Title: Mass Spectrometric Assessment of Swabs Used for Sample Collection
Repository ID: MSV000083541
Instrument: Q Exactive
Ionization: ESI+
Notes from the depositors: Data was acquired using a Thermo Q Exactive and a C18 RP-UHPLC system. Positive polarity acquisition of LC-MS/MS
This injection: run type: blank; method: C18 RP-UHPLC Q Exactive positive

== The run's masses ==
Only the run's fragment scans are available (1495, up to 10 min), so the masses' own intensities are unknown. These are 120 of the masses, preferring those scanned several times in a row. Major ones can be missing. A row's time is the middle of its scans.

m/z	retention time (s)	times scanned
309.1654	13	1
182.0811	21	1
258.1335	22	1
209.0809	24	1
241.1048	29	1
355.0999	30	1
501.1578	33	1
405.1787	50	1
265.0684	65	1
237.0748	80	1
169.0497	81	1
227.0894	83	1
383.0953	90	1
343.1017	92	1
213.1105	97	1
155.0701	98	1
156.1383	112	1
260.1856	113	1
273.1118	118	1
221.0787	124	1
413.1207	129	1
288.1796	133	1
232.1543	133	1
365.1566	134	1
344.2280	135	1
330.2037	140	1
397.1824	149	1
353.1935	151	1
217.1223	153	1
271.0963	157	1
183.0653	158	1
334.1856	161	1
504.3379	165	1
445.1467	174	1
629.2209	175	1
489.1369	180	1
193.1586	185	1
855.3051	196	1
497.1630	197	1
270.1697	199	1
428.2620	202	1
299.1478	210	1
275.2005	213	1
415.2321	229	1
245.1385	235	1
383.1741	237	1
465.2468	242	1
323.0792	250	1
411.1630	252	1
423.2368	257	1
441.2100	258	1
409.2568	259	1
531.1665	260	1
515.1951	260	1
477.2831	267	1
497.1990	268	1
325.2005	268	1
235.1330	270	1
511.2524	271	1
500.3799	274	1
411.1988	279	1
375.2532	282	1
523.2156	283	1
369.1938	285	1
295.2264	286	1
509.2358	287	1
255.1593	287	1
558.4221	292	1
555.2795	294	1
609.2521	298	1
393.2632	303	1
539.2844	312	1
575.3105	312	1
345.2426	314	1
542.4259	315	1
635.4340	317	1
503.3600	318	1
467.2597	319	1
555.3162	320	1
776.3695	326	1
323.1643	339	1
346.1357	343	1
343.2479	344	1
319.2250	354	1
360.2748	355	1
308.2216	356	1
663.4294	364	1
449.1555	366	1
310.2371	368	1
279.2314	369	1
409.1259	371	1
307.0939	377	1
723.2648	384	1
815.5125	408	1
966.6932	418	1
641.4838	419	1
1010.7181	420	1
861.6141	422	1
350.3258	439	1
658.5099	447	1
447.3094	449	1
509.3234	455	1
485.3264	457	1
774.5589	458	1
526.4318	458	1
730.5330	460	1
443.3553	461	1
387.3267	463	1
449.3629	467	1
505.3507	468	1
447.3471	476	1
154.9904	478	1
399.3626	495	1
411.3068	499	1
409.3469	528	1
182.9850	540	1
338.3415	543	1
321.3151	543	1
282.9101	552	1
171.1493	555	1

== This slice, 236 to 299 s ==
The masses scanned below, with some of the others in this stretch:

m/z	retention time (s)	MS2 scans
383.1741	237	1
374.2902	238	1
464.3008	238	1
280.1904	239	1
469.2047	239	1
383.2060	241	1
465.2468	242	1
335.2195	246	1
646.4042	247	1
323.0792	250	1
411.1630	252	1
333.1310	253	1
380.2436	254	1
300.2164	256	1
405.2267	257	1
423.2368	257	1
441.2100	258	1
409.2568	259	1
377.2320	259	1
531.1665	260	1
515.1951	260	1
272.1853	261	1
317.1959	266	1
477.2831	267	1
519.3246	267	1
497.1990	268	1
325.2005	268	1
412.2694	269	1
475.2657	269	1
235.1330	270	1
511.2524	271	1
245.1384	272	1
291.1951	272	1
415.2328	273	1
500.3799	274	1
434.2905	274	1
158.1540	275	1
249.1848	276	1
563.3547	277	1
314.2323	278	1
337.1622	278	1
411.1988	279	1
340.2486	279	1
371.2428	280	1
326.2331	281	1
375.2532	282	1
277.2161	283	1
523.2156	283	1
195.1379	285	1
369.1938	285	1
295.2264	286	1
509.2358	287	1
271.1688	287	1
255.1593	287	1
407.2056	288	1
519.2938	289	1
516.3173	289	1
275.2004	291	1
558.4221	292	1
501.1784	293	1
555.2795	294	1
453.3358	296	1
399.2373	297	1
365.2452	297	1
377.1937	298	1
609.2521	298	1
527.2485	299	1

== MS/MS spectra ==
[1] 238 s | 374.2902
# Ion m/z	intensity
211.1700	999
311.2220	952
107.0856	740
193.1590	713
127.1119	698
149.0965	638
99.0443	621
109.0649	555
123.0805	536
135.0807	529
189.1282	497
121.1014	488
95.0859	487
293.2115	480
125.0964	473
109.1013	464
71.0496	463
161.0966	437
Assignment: Level 4: C20H40NO5+.
Peak formulas, by exact mass:
- 71.0496 C4H7O+
- 95.0859 C7H11+
- 99.0443 C5H7O2+
- 107.0856 C8H11+
- 109.0649 C7H9O+
- 109.1013 C8H13+
- 121.1014 C9H13+
- 123.0805 C8H11O+
- 125.0964 C8H13O+
- 127.1119 C8H15O+
- 135.0807 C9H11O+
- 149.0965 C10H13O+
- 161.0966 C11H13O+
- 189.1282 C13H17O+
- 193.1590 C13H21O+
- 211.1700 C13H23O2+
- 293.2115 C18H29O3+
- 311.2220 C18H31O4+

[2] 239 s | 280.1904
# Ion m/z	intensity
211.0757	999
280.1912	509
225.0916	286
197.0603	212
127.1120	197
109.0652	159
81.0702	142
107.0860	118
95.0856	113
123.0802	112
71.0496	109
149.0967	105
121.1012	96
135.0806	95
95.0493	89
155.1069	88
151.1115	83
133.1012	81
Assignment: Ion formula probably C16H26NO3+.

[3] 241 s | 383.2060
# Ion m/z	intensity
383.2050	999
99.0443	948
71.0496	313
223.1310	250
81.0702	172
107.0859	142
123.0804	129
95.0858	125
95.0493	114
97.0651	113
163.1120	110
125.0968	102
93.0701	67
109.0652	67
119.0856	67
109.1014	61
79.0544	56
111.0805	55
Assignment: Ion formula probably C20H31O7+. This ion alone may not settle the call. Estimated probability 0.54.
Peak formulas, by exact mass:
- 71.0496 C4H7O+
- 79.0544 C6H7+
- 81.0702 C6H9+
- 93.0701 C7H9+
- 95.0493 C6H7O+
- 95.0858 C7H11+
- 97.0651 C6H9O+
- 99.0443 C5H7O2+
- 107.0859 C8H11+
- 109.0652 C7H9O+
- 109.1014 C8H13+
- 111.0805 C7H11O+
- 119.0856 C9H11+
- 123.0804 C8H11O+
- 125.0968 C8H13O+
- 163.1120 C11H15O+
- 383.2050 precursor

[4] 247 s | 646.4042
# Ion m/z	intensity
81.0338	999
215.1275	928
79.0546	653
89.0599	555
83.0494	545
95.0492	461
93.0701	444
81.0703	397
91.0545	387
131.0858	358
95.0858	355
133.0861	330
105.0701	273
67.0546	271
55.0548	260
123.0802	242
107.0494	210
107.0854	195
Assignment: Fragments with one fitting formula: 133.0861 C6H13O3+, 131.0858 C10H11+, 107.0854 C8H11+, 107.0494 C7H7O+, 105.0701 C8H9+, 95.0858 C7H11+, 95.0492 C6H7O+, 93.0701 C7H9+, 91.0545 C7H7+, 89.0599 C4H9O2+, 83.0494 C5H7O+, 81.0703 C6H9+, 81.0338 C5H5O+, 79.0546 C6H7+, 67.0546 C5H7+, 55.0548 C4H7+. No formula scored well. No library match.

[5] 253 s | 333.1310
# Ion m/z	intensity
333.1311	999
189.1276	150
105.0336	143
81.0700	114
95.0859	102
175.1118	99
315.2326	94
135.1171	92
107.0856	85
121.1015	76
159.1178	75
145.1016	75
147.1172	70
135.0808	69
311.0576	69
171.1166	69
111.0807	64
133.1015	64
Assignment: C16H22NaO6+; most likely C16H22O6 as [M+Na]+. No structure assigned. Estimated probability 0.92.
Peak formulas, by exact mass:
- 81.0700 C6H9+
- 95.0859 C7H11+
- 105.0336 C7H5O+
- 107.0856 C8H11+
- 111.0807 C7H11O+
- 121.1015 C9H13+
- 133.1015 C10H13+
- 135.0808 C9H11O+
- 135.1171 C10H15+
- 145.1016 C11H13+
- 147.1172 C11H15+
- 159.1178 C12H15+
- 171.1166 C13H15+
- 175.1118 C12H15O+
- 189.1276 C13H17O+
- 333.1311 precursor

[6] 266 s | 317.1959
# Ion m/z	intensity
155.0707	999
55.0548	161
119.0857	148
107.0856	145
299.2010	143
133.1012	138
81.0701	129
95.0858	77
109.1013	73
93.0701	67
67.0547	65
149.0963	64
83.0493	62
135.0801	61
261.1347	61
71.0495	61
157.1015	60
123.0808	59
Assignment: Tentative formulas, best first: C16H29O6+, score 0.78. If right, neutral C16H28O6, [M+H]+. Under C16H29O6+: fragment formulas: 157.1015 C12H13+, 155.0707 C8H11O3+, 149.0963 C10H13O+, 135.0801 C9H11O+, 133.1012 C10H13+, 123.0808 C8H11O+, 119.0857 C9H11+, 109.1013 C8H13+, 107.0856 C8H11+, 95.0858 C7H11+, 93.0701 C7H9+, 83.0493 C5H7O+, 81.0701 C6H9+, 71.0495 C4H7O+, 67.0547 C5H7+, 55.0548 C4H7+. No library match.

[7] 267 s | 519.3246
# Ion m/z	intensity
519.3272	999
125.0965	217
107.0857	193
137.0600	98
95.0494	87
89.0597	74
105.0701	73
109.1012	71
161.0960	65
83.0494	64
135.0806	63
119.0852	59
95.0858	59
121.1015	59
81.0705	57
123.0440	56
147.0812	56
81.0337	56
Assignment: Fragments with one fitting formula: 135.0806 C9H11O+, 125.0965 C8H13O+, 123.0440 C7H7O2+, 121.1015 C9H13+, 119.0852 C9H11+, 109.1012 C8H13+, 107.0857 C8H11+, 105.0701 C8H9+, 95.0858 C7H11+, 95.0494 C6H7O+, 89.0597 C4H9O2+, 83.0494 C5H7O+, 81.0705 C6H9+, 81.0337 C5H5O+. Tentative formulas, best first: C37H43O2+, score 0.26. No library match.

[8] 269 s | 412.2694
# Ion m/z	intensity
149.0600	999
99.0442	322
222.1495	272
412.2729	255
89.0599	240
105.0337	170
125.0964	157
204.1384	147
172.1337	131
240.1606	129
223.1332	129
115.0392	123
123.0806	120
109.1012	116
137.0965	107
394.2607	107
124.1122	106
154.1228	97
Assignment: Ion formula probably C22H38NO6+. Estimated probability 0.81.
Peak formulas, by exact mass:
- 99.0442 C5H7O2+
- 105.0337 C7H5O+
- 109.1012 C8H13+
- 115.0392 C5H7O3+
- 123.0806 C8H11O+
- 124.1122 C8H14N+
- 125.0964 C8H13O+
- 137.0965 C9H13O+
- 149.0600 C9H9O2+
- 154.1228 C9H16NO+
- 172.1337 C9H18NO2+
- 204.1384 C13H18NO+
- 222.1495 C13H20NO2+
- 223.1332 C13H19O3+
- 240.1606 C13H22NO3+
- 394.2607 C22H36NO5+
- 412.2729 precursor

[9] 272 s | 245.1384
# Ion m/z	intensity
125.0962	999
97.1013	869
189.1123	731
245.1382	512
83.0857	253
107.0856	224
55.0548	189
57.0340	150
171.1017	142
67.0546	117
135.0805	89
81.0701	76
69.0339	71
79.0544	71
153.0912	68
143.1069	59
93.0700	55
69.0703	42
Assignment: Level 3: related to the [M+H]+ ion of Diethyl 2-methyl-3-oxosuccinate, CCOC(=O)C(=O)C(C)C(=O)OCC, with +C3H6 (+42.0470 Da). So [M+H]+ of C12H20O5. The link is tentative.
Peak formulas, by exact mass:
- 55.0548 C4H7+
- 57.0340 C3H5O+
- 67.0546 C5H7+
- 69.0339 C4H5O+
- 69.0703 C5H9+
- 79.0544 C6H7+
- 81.0701 C6H9+
- 83.0857 C6H11+
- 93.0700 C7H9+
- 97.1013 C7H13+
- 107.0856 C8H11+
- 125.0962 C8H13O+
- 135.0805 C9H11O+
- 153.0912 C9H13O2+
- 171.1017 C9H15O3+
- 189.1123 C9H17O4+
- 245.1382 precursor

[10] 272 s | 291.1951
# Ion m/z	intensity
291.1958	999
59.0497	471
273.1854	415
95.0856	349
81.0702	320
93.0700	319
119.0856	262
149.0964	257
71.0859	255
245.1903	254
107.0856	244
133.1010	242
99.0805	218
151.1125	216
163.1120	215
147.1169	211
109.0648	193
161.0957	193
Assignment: Composition C18H27O3+; not identified further. Estimated probability 1.00.
Peak formulas, by exact mass:
- 59.0497 C3H7O+
- 71.0859 C5H11+
- 81.0702 C6H9+
- 93.0700 C7H9+
- 95.0856 C7H11+
- 99.0805 C6H11O+
- 107.0856 C8H11+
- 109.0648 C7H9O+
- 119.0856 C9H11+
- 133.1010 C10H13+
- 147.1169 C11H15+
- 149.0964 C10H13O+
- 151.1125 C10H15O+
- 161.0957 C11H13O+
- 163.1120 C11H15O+
- 245.1903 C17H25O+
- 273.1854 C18H25O2+
- 291.1958 precursor

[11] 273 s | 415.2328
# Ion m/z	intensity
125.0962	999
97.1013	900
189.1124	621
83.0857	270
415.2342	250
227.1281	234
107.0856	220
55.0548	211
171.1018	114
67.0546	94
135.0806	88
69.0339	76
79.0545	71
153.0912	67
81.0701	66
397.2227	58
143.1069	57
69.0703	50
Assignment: Composition C21H35O8+; not identified further. Estimated probability 0.94.
Peak formulas, by exact mass:
- 55.0548 C4H7+
- 67.0546 C5H7+
- 69.0339 C4H5O+
- 69.0703 C5H9+
- 79.0545 C6H7+
- 81.0701 C6H9+
- 83.0857 C6H11+
- 97.1013 C7H13+
- 107.0856 C8H11+
- 125.0962 C8H13O+
- 135.0806 C9H11O+
- 143.1069 C8H15O2+
- 153.0912 C9H13O2+
- 171.1018 C9H15O3+
- 189.1124 C9H17O4+
- 227.1281 C12H19O4+
- 397.2227 C21H33O7+
- 415.2342 precursor

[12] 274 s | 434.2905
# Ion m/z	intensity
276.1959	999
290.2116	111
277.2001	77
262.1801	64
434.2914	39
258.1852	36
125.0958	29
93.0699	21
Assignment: Level 4: C25H40NO5+.
Peak formulas, by exact mass:
- 262.1801 C16H24NO2+
- 276.1959 C17H26NO2+
- 290.2116 C18H28NO2+
- 434.2914 precursor

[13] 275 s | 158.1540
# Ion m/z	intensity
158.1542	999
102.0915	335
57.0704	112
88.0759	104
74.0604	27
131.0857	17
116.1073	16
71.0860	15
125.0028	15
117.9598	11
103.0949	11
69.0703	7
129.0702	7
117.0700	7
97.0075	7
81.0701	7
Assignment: C9H20NO+; most likely C9H19NO as [M+H]+. No structure assigned. Estimated probability 0.97.
Peak formulas, by exact mass:
- 57.0704 C4H9+
- 71.0860 C5H11+
- 74.0604 C3H8NO+
- 88.0759 C4H10NO+
- 102.0915 C5H12NO+
- 116.1073 C6H14NO+
- 158.1542 precursor

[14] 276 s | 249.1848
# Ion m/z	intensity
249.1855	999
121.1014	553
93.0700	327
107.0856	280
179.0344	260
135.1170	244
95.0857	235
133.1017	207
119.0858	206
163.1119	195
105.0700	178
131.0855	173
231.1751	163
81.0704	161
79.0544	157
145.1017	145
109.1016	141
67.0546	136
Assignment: Composition C16H25O2+; not identified further. Estimated probability 1.00.
Peak formulas, by exact mass:
- 67.0546 C5H7+
- 79.0544 C6H7+
- 81.0704 C6H9+
- 93.0700 C7H9+
- 95.0857 C7H11+
- 105.0700 C8H9+
- 107.0856 C8H11+
- 109.1016 C8H13+
- 119.0858 C9H11+
- 121.1014 C9H13+
- 131.0855 C10H11+
- 133.1017 C10H13+
- 135.1170 C10H15+
- 145.1017 C11H13+
- 163.1119 C11H15O+
- 231.1751 C16H23O+
- 249.1855 precursor

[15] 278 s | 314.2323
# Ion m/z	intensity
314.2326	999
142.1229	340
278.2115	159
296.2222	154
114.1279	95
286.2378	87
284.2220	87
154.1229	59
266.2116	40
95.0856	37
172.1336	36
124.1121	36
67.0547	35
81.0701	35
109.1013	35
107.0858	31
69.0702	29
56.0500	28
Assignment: Composition C17H32NO4+; not identified further. Estimated probability 0.97.
Peak formulas, by exact mass:
- 56.0500 C3H6N+
- 67.0547 C5H7+
- 69.0702 C5H9+
- 81.0701 C6H9+
- 95.0856 C7H11+
- 107.0858 C8H11+
- 109.1013 C8H13+
- 114.1279 C7H16N+
- 124.1121 C8H14N+
- 142.1229 C8H16NO+
- 154.1229 C9H16NO+
- 172.1336 C9H18NO2+
- 266.2116 C16H28NO2+
- 278.2115 C17H28NO2+
- 284.2220 C16H30NO3+
- 286.2378 C16H32NO3+
- 296.2222 C17H30NO3+
- 314.2326 precursor

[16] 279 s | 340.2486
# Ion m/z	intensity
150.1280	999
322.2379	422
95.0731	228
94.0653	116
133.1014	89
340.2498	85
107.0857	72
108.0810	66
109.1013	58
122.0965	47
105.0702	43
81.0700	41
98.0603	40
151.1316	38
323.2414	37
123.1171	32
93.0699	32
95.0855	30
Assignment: C19H34NO4+; most likely C19H33NO4 as [M+H]+. No structure assigned. Estimated probability 0.89.
Peak formulas, by exact mass:
- 81.0700 C6H9+
- 94.0653 C6H8N+
- 98.0603 C5H8NO+
- 105.0702 C8H9+
- 107.0857 C8H11+
- 108.0810 C7H10N+
- 109.1013 C8H13+
- 122.0965 C8H12N+
- 133.1014 C10H13+
- 150.1280 C10H16N+
- 322.2379 C19H32NO3+
- 340.2498 precursor

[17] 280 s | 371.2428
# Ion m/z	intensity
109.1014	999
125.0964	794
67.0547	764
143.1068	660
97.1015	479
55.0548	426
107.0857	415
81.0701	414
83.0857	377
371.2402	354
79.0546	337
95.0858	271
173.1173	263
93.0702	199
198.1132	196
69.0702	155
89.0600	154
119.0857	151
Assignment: C20H35O6+; most likely C20H34O6 as [M+H]+. No structure assigned. Estimated probability 0.78.
Peak formulas, by exact mass:
- 55.0548 C4H7+
- 67.0547 C5H7+
- 69.0702 C5H9+
- 79.0546 C6H7+
- 81.0701 C6H9+
- 83.0857 C6H11+
- 89.0600 C4H9O2+
- 93.0702 C7H9+
- 95.0858 C7H11+
- 97.1015 C7H13+
- 107.0857 C8H11+
- 109.1014 C8H13+
- 119.0857 C9H11+
- 125.0964 C8H13O+
- 143.1068 C8H15O2+
- 173.1173 C9H17O3+
- 371.2402 precursor

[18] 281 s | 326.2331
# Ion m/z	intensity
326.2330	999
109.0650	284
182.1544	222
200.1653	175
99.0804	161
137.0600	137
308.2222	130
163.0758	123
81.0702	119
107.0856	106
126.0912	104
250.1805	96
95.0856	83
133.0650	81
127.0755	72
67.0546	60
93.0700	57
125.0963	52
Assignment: Composition C18H32NO4+; not identified further. Estimated probability 0.99.
Peak formulas, by exact mass:
- 67.0546 C5H7+
- 81.0702 C6H9+
- 93.0700 C7H9+
- 95.0856 C7H11+
- 99.0804 C6H11O+
- 107.0856 C8H11+
- 109.0650 C7H9O+
- 125.0963 C8H13O+
- 126.0912 C7H12NO+
- 127.0755 C7H11O2+
- 133.0650 C9H9O+
- 137.0600 C8H9O2+
- 163.0758 C10H11O2+
- 182.1544 C11H20NO+
- 200.1653 C11H22NO2+
- 250.1805 C15H24NO2+
- 308.2222 C18H30NO3+
- 326.2330 precursor

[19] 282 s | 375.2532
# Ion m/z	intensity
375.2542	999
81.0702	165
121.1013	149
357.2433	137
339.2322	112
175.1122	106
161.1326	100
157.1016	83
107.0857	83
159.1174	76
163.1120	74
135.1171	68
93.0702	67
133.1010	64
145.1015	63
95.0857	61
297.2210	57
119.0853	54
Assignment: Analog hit: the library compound | CC(CCC(=O)O)C1CCC2C3CC(=O)C4CC(O)CCC4(C)C3CCC12C | [M+H]+ | delta -16.0313 | -CH4. Likely C23H34O4, observed as [M+H]+. The scaffold is a hypothesis.
Peak formulas, by exact mass:
- 81.0702 C6H9+
- 93.0702 C7H9+
- 95.0857 C7H11+
- 107.0857 C8H11+
- 119.0853 C9H11+
- 121.1013 C9H13+
- 133.1010 C10H13+
- 135.1171 C10H15+
- 145.1015 C11H13+
- 157.1016 C12H13+
- 159.1174 C12H15+
- 161.1326 C12H17+
- 163.1120 C11H15O+
- 175.1122 C12H15O+
- 339.2322 C23H31O2+
- 357.2433 C23H33O3+
- 375.2542 precursor

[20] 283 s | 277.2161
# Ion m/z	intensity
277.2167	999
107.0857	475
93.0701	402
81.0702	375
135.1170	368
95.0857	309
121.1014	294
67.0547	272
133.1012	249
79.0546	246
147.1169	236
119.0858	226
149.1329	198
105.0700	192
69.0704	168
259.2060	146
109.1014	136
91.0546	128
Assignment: Composition C18H29O2+; not identified further. Estimated probability 1.00.
Peak formulas, by exact mass:
- 67.0547 C5H7+
- 69.0704 C5H9+
- 79.0546 C6H7+
- 81.0702 C6H9+
- 91.0546 C7H7+
- 93.0701 C7H9+
- 95.0857 C7H11+
- 105.0700 C8H9+
- 107.0857 C8H11+
- 109.1014 C8H13+
- 119.0858 C9H11+
- 121.1014 C9H13+
- 133.1012 C10H13+
- 135.1170 C10H15+
- 147.1169 C11H15+
- 149.1329 C11H17+
- 259.2060 C18H27O+
- 277.2167 precursor

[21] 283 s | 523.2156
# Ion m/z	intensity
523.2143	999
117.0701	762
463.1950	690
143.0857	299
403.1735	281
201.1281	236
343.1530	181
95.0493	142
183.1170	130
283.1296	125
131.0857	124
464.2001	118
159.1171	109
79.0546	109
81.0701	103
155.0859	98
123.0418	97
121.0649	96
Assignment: C24H36NaO11+; most likely C24H36O11 as [M+Na]+. No structure assigned. Estimated probability 0.97.
Peak formulas, by exact mass:
- 79.0546 C6H7+
- 81.0701 C6H9+
- 95.0493 C6H7O+
- 117.0701 C9H9+
- 121.0649 C8H9O+
- 123.0418 C5H8NaO2+
- 131.0857 C10H11+
- 143.0857 C11H11+
- 155.0859 C12H11+
- 159.1171 C12H15+
- 183.1170 C14H15+
- 201.1281 C14H17O+
- 283.1296 C16H20NaO3+
- 343.1530 C18H24NaO5+
- 403.1735 C20H28NaO7+
- 463.1950 C22H32NaO9+
- 523.2143 precursor

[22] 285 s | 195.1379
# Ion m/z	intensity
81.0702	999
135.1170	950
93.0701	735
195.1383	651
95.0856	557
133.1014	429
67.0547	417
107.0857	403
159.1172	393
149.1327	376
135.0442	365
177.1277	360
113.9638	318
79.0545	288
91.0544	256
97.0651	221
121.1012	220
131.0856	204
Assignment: Composition C12H19O2+; not identified further. Estimated probability 1.00.
Peak formulas, by exact mass:
- 67.0547 C5H7+
- 79.0545 C6H7+
- 81.0702 C6H9+
- 91.0544 C7H7+
- 93.0701 C7H9+
- 95.0856 C7H11+
- 97.0651 C6H9O+
- 107.0857 C8H11+
- 121.1012 C9H13+
- 131.0856 C10H11+
- 133.1014 C10H13+
- 135.1170 C10H15+
- 149.1327 C11H17+
- 159.1172 C12H15+
- 177.1277 C12H17O+
- 195.1383 precursor

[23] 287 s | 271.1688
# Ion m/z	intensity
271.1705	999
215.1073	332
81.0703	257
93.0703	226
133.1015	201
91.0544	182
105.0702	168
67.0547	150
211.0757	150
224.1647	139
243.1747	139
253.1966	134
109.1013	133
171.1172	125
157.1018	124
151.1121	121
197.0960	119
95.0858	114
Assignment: Composition C18H23O2+; not identified further. Estimated probability 0.99.
Peak formulas, by exact mass:
- 67.0547 C5H7+
- 81.0703 C6H9+
- 91.0544 C7H7+
- 93.0703 C7H9+
- 95.0858 C7H11+
- 105.0702 C8H9+
- 109.1013 C8H13+
- 133.1015 C10H13+
- 151.1121 C10H15O+
- 157.1018 C12H13+
- 171.1172 C13H15+
- 197.0960 C14H13O+
- 215.1073 C14H15O2+
- 243.1747 C17H23O+
- 271.1705 precursor

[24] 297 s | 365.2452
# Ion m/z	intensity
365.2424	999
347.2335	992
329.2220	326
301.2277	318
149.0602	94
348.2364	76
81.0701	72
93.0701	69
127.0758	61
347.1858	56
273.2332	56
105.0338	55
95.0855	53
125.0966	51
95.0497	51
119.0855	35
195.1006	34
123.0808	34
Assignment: Fragments with one fitting formula: 127.0758 C7H11O2+, 125.0966 C8H13O+, 95.0855 C7H11+, 95.0497 C6H7O+, 93.0701 C7H9+, 81.0701 C6H9+. No formula scored well. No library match.

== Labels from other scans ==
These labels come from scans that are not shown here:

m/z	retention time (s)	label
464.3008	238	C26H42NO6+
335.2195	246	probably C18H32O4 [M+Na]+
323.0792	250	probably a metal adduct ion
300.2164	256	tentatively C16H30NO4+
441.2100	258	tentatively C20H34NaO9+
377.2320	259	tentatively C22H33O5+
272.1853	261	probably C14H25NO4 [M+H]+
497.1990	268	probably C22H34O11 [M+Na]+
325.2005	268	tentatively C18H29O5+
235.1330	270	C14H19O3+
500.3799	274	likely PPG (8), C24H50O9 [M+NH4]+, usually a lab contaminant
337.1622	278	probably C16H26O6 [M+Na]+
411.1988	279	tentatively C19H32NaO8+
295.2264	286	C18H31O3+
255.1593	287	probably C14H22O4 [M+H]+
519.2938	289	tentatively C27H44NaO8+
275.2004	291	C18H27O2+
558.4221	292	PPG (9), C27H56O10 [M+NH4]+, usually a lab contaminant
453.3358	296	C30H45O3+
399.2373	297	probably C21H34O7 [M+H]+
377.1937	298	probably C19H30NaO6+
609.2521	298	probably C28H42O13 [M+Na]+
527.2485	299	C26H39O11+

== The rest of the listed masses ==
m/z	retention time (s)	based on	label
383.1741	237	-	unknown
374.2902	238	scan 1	C20H40NO5+
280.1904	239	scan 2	tentatively C16H26NO3+
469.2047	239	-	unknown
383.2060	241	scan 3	tentatively C20H31O7+
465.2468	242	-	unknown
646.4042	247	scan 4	unknown
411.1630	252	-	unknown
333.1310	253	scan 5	probably C16H22O6 [M+Na]+
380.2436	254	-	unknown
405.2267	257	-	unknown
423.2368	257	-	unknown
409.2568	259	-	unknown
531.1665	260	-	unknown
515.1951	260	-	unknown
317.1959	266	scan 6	unknown
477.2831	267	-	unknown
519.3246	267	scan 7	unknown
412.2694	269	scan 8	tentatively C22H38NO6+
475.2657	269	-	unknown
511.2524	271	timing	probably [2M+Na]+ of the molecule that gives 245.1384 (C12H20O5)
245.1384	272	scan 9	probably C12H20O5 [M+H]+
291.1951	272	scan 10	C18H27O3+
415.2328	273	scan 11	C21H35O8+
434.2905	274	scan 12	C25H40NO5+
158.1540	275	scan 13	probably C9H19NO [M+H]+
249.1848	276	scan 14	C16H25O2+
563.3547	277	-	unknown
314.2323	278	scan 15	C17H32NO4+
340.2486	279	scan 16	probably C19H33NO4 [M+H]+
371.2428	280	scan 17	probably C20H34O6 [M+H]+
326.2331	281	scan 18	C18H32NO4+
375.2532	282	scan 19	probably C23H34O4 [M+H]+
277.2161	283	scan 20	C18H29O2+
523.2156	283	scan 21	probably C24H36O11 [M+Na]+
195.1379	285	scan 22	C12H19O2+
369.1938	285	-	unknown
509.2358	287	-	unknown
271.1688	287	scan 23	C18H23O2+
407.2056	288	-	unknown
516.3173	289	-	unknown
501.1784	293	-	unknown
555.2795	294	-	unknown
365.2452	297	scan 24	unknown

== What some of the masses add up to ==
- At 272 s, 2 masses probably come from one molecule, C12H20O5: 245.1384 [M+H]+ and 511.2524 [2M+Na]+.